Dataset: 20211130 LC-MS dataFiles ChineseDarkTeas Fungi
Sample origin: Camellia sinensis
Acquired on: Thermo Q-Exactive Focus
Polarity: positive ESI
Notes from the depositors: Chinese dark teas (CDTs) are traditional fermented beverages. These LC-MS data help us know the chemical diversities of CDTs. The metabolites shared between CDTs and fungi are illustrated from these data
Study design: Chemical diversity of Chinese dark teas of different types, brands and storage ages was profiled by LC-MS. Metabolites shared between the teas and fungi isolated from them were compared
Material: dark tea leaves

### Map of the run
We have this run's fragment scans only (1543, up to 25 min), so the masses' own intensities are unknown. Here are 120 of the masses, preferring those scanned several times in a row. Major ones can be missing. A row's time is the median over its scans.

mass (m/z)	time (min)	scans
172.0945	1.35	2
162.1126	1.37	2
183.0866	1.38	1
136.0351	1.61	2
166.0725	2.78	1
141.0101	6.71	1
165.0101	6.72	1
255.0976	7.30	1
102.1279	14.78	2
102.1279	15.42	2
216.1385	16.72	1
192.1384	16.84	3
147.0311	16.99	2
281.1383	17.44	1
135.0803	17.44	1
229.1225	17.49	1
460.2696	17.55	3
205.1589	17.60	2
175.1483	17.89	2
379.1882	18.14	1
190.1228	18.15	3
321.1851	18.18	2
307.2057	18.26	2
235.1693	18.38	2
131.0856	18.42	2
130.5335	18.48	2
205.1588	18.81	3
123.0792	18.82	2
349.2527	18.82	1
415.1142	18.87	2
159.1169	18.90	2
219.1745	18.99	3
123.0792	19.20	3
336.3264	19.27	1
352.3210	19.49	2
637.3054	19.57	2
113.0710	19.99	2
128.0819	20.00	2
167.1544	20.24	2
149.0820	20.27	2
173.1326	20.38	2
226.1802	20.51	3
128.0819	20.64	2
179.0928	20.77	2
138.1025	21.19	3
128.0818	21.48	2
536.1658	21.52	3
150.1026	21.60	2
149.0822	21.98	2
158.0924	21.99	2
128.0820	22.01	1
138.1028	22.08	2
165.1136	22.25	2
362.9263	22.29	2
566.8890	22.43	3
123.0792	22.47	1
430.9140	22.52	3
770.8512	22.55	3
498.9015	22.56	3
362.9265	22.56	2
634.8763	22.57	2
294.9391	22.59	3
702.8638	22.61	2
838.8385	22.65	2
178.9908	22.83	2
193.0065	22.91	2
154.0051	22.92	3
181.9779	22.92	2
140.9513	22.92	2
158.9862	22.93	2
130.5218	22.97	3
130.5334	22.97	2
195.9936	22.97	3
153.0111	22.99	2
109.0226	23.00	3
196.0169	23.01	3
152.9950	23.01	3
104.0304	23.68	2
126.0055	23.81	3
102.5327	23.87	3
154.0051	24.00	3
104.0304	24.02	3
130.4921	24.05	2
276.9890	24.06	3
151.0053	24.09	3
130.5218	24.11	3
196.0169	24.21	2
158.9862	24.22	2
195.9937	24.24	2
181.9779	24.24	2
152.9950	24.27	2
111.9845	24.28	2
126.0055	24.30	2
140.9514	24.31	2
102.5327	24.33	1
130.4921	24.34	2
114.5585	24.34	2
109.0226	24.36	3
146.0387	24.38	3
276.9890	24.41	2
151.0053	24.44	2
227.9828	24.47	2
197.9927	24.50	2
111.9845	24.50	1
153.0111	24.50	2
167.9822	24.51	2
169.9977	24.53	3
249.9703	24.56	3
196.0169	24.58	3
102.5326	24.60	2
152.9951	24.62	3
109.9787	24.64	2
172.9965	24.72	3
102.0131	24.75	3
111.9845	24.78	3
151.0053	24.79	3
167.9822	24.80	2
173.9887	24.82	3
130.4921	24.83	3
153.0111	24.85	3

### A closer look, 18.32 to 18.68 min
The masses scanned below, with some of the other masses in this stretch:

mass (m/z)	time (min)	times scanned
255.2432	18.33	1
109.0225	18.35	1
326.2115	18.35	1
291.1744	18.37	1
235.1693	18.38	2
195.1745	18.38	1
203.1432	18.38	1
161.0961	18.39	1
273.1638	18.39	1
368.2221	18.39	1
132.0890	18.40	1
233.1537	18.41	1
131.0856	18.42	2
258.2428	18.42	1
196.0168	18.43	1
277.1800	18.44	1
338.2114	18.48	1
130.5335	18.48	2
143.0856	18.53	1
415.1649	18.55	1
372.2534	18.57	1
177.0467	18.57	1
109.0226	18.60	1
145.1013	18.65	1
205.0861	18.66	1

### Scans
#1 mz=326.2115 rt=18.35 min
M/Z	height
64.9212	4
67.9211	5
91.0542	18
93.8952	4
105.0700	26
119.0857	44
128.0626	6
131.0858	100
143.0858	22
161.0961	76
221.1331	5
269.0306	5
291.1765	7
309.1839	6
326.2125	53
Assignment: The ion is C21H28NO2+. Class: Benzene and substituted derivatives.
Peaks:
  91.0542 = C7H7+
  105.0700 = C8H9+
  119.0857 = C9H11+
  131.0858 = C10H11+
  143.0858 = C11H11+
  161.0961 = C11H13O+
  221.1331 = C17H17+
  326.2125 = C21H28NO2+ precursor

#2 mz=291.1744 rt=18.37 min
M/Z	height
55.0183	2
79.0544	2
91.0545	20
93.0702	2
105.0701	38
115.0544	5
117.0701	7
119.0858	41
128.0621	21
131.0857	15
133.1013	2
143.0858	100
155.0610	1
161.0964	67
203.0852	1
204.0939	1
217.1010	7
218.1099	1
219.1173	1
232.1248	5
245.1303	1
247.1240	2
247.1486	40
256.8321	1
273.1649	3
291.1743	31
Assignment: Ion formula probably C21H23O+.
Peaks:
  91.0545 = C7H7+
  105.0701 = C8H9+
  115.0544 = C9H7+
  117.0701 = C9H9+
  119.0858 = C9H11+
  128.0621 = C10H8+•
  131.0857 = C10H11+
  143.0858 = C11H11+
  161.0964 = C11H13O+
  217.1010 = C17H13+
  247.1486 = C19H19+
  291.1743 = C21H23O+ precursor

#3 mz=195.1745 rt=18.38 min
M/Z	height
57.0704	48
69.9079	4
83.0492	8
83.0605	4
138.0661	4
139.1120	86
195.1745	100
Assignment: Ion C13H23O+, likely [M+H]+ of C13H22O; structure open.
Peaks:
  57.0704 = C4H9+
  83.0492 = C5H7O+
  139.1120 = C9H15O+
  195.1745 = C13H23O+ precursor

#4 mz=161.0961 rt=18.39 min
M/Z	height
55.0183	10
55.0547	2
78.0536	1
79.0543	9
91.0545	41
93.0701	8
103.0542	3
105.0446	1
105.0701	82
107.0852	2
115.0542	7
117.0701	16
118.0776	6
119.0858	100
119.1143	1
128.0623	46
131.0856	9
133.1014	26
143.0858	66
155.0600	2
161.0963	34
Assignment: The ion is C11H13O+.
Peaks:
  55.0183 = C3H3O+
  79.0543 = C6H7+
  91.0545 = C7H7+
  93.0701 = C7H9+
  105.0701 = C8H9+
  115.0542 = C9H7+
  117.0701 = C9H9+
  119.0858 = C9H11+
  128.0623 = C10H8+•
  131.0856 = C10H11+
  133.1014 = C10H13+
  143.0858 = C11H11+
  161.0963 = C11H13O+ precursor

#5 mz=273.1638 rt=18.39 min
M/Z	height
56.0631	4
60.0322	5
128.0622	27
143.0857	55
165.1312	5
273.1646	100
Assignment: Ion formula probably C21H21+.
Peaks:
  128.0622 = C10H8+•
  143.0857 = C11H11+
  273.1646 = C21H21+ precursor

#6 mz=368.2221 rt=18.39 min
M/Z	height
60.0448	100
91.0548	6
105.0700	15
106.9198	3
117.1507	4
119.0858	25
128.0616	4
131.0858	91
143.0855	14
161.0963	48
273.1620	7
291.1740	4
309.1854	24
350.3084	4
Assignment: The ion is C23H30NO3+.
Peaks:
  60.0448 = C2H6NO+
  91.0548 = C7H7+
  105.0700 = C8H9+
  119.0858 = C9H11+
  131.0858 = C10H11+
  143.0855 = C11H11+
  161.0963 = C11H13O+
  309.1854 = C21H25O2+

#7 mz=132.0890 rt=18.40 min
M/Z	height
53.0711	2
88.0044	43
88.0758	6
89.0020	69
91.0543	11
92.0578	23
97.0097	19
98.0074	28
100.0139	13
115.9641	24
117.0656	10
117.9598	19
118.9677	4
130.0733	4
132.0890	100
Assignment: Small ions: 117.0656 C4H9N2O2+, 88.0758 C4H10NO+.

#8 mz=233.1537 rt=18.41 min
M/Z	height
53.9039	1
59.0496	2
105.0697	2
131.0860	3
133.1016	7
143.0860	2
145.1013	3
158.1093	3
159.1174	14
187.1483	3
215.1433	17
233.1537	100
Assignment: The ion is C15H21O2+.
Peaks:
  59.0496 = C3H7O+
  105.0697 = C8H9+
  131.0860 = C10H11+
  133.1016 = C10H13+
  143.0860 = C11H11+
  145.1013 = C11H13+
  158.1093 = C12H14+•
  159.1174 = C12H15+
  187.1483 = C14H19+
  215.1433 = C15H19O+
  233.1537 = C15H21O2+ precursor

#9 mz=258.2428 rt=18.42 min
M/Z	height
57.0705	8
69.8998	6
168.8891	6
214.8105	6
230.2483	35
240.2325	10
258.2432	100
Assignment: Ion C15H32NO2+, likely [M+H]+ of C15H31NO2; structure open.
Peaks:
  57.0705 = C4H9+
  230.2483 = C14H32NO+
  240.2325 = C15H30NO+
  258.2432 = C15H32NO2+ precursor

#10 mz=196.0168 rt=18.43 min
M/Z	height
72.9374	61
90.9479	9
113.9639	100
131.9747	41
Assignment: Reads as inorganic or metal-containing ion.

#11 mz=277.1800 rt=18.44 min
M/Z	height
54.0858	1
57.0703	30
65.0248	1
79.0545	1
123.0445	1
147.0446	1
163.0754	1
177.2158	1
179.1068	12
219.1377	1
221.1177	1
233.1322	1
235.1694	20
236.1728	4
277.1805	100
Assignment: Tentatively (2,6-ditert-butyl-4-formylphenyl) acetate, CC(=O)Oc1c(C(C)(C)C)cc(C=O)cc1C(C)(C)C or a related isomer (C17H24O3, [M+H]+).
Chance of each structure for C17H24O3 [M+H]+:
  0.21 (2,6-ditert-butyl-4-formylphenyl) acetate, CC(=O)Oc1c(C(C)(C)C)cc(C=O)cc1C(C)(C)C
  0.05 (2,4-ditert-butyl-6-formylphenyl) acetate, CC(=O)Oc1c(C=O)cc(C(C)(C)C)cc1C(C)(C)C
  0.03 (3,6-ditert-butyl-2-formylphenyl) acetate, CC(=O)Oc1c(C(C)(C)C)ccc(C(C)(C)C)c1C=O
  0.03 CC(=O)OC=C1C=C(C(C)(C)C)C(=O)C(C(C)(C)C)=C1
  0.68 not listed
Peaks:
  57.0703 = C4H9+
  179.1068 = C11H15O2+
  221.1177 = C13H17O3+
  235.1694 = C15H23O2+
  277.1805 = C17H25O3+ precursor

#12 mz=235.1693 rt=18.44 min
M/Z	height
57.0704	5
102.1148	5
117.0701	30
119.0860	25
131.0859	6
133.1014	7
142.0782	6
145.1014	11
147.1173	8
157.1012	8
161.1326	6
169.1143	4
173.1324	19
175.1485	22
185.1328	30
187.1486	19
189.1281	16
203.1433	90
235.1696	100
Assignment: The ion is C15H23O2+.
Peaks:
  57.0704 = C4H9+
  117.0701 = C9H9+
  119.0860 = C9H11+
  131.0859 = C10H11+
  133.1014 = C10H13+
  145.1014 = C11H13+
  147.1173 = C11H15+
  157.1012 = C12H13+
  161.1326 = C12H17+
  173.1324 = C13H17+
  175.1485 = C13H19+
  185.1328 = C14H17+
  187.1486 = C14H19+
  189.1281 = C13H17O+
  203.1433 = C14H19O+
  235.1696 = C15H23O2+ precursor

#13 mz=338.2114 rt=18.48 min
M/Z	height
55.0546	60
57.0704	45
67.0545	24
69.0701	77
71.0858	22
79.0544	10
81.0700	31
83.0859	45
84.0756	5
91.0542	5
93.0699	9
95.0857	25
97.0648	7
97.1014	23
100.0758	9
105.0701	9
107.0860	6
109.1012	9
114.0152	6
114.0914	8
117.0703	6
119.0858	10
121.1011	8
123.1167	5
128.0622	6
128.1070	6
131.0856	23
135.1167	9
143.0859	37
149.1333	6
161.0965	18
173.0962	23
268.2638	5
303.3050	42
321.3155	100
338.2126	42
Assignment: Small ions: 149.1333 C11H17+, 143.0859 C11H11+, 135.1167 C10H15+, 131.0856 C10H11+, 123.1167 C9H15+, 121.1011 C9H13+, 119.0858 C9H11+, 117.0703 C9H9+, 114.0914 C6H12NO+, 109.1012 C8H13+, 107.0860 C8H11+, 105.0701 C8H9+, 100.0758 C5H10NO+, 97.1014 C7H13+, 97.0648 C6H9O+, 95.0857 C7H11+, 93.0699 C7H9+, 91.0542 C7H7+, 83.0859 C6H11+, 81.0700 C6H9+, 79.0544 C6H7+, 71.0858 C5H11+, 69.0701 C5H9+, 67.0545 C5H7+, 57.0704 C4H9+, 55.0546 C4H7+.

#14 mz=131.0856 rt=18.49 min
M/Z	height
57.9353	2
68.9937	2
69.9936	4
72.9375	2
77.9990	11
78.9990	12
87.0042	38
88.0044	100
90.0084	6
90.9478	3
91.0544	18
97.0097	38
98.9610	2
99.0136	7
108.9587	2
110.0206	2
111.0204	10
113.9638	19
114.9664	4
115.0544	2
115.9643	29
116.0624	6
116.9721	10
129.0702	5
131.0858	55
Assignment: Ion formula probably C10H11+. Much of the strong signal is not assigned to this ion.

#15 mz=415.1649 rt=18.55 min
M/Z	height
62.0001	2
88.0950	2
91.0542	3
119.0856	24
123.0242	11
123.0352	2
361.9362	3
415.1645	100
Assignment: Small ions: 119.0856 C9H11+, 91.0542 C7H7+.

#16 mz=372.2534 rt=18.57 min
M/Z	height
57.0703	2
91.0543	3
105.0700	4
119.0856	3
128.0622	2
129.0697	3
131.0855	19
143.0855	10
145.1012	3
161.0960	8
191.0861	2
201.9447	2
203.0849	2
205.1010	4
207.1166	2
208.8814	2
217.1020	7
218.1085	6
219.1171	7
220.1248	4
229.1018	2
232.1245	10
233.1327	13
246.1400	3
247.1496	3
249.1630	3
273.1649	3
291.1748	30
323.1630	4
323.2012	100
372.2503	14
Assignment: Ion C23H34NO3+, likely [M+NH4]+ of C23H30O3; structure open.
Peaks:
  131.0855 = C10H11+
  143.0855 = C11H11+
  161.0960 = C11H13O+
  291.1748 = C21H23O+
  323.2012 = C22H27O2+
  372.2503 = C23H34NO3+ precursor

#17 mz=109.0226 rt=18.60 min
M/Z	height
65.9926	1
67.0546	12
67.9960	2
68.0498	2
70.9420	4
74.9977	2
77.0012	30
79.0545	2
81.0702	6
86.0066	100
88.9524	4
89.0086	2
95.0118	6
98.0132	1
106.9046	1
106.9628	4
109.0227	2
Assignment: No annotation.

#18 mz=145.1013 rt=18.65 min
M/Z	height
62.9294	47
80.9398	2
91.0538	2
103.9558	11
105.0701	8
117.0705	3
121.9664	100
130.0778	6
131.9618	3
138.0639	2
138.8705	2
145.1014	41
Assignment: Ion formula probably C11H13+. May be an in-source fragment. Much of the strong signal is not assigned to this ion.

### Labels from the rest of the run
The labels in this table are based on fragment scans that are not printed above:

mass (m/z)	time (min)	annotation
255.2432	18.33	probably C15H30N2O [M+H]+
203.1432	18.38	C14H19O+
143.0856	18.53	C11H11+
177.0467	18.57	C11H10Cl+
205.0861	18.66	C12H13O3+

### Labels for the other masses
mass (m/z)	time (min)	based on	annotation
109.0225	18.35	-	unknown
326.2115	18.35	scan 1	C21H28NO2+
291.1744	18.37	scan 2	tentatively C21H23O+
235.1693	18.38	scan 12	C15H23O2+
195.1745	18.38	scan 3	probably C13H22O [M+H]+
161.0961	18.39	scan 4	C11H13O+
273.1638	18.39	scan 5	tentatively C21H21+
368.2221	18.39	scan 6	C23H30NO3+
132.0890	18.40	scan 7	unknown
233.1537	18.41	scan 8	C15H21O2+
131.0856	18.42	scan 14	tentatively C10H11+ (the spectrum may be mixed)
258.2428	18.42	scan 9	probably C15H31NO2 [M+H]+
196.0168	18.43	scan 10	probably an inorganic or metal-containing ion
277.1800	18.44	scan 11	tentatively (2,6-ditert-butyl-4-formylphenyl) acetate or an isomer, C17H24O3 [M+H]+, usually a lab contaminant
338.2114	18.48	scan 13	unknown
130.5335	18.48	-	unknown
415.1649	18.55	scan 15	unknown
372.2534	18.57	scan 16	probably C23H30O3 [M+NH4]+
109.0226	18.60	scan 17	unknown
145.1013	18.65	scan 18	tentatively C11H13+ (the spectrum may be mixed)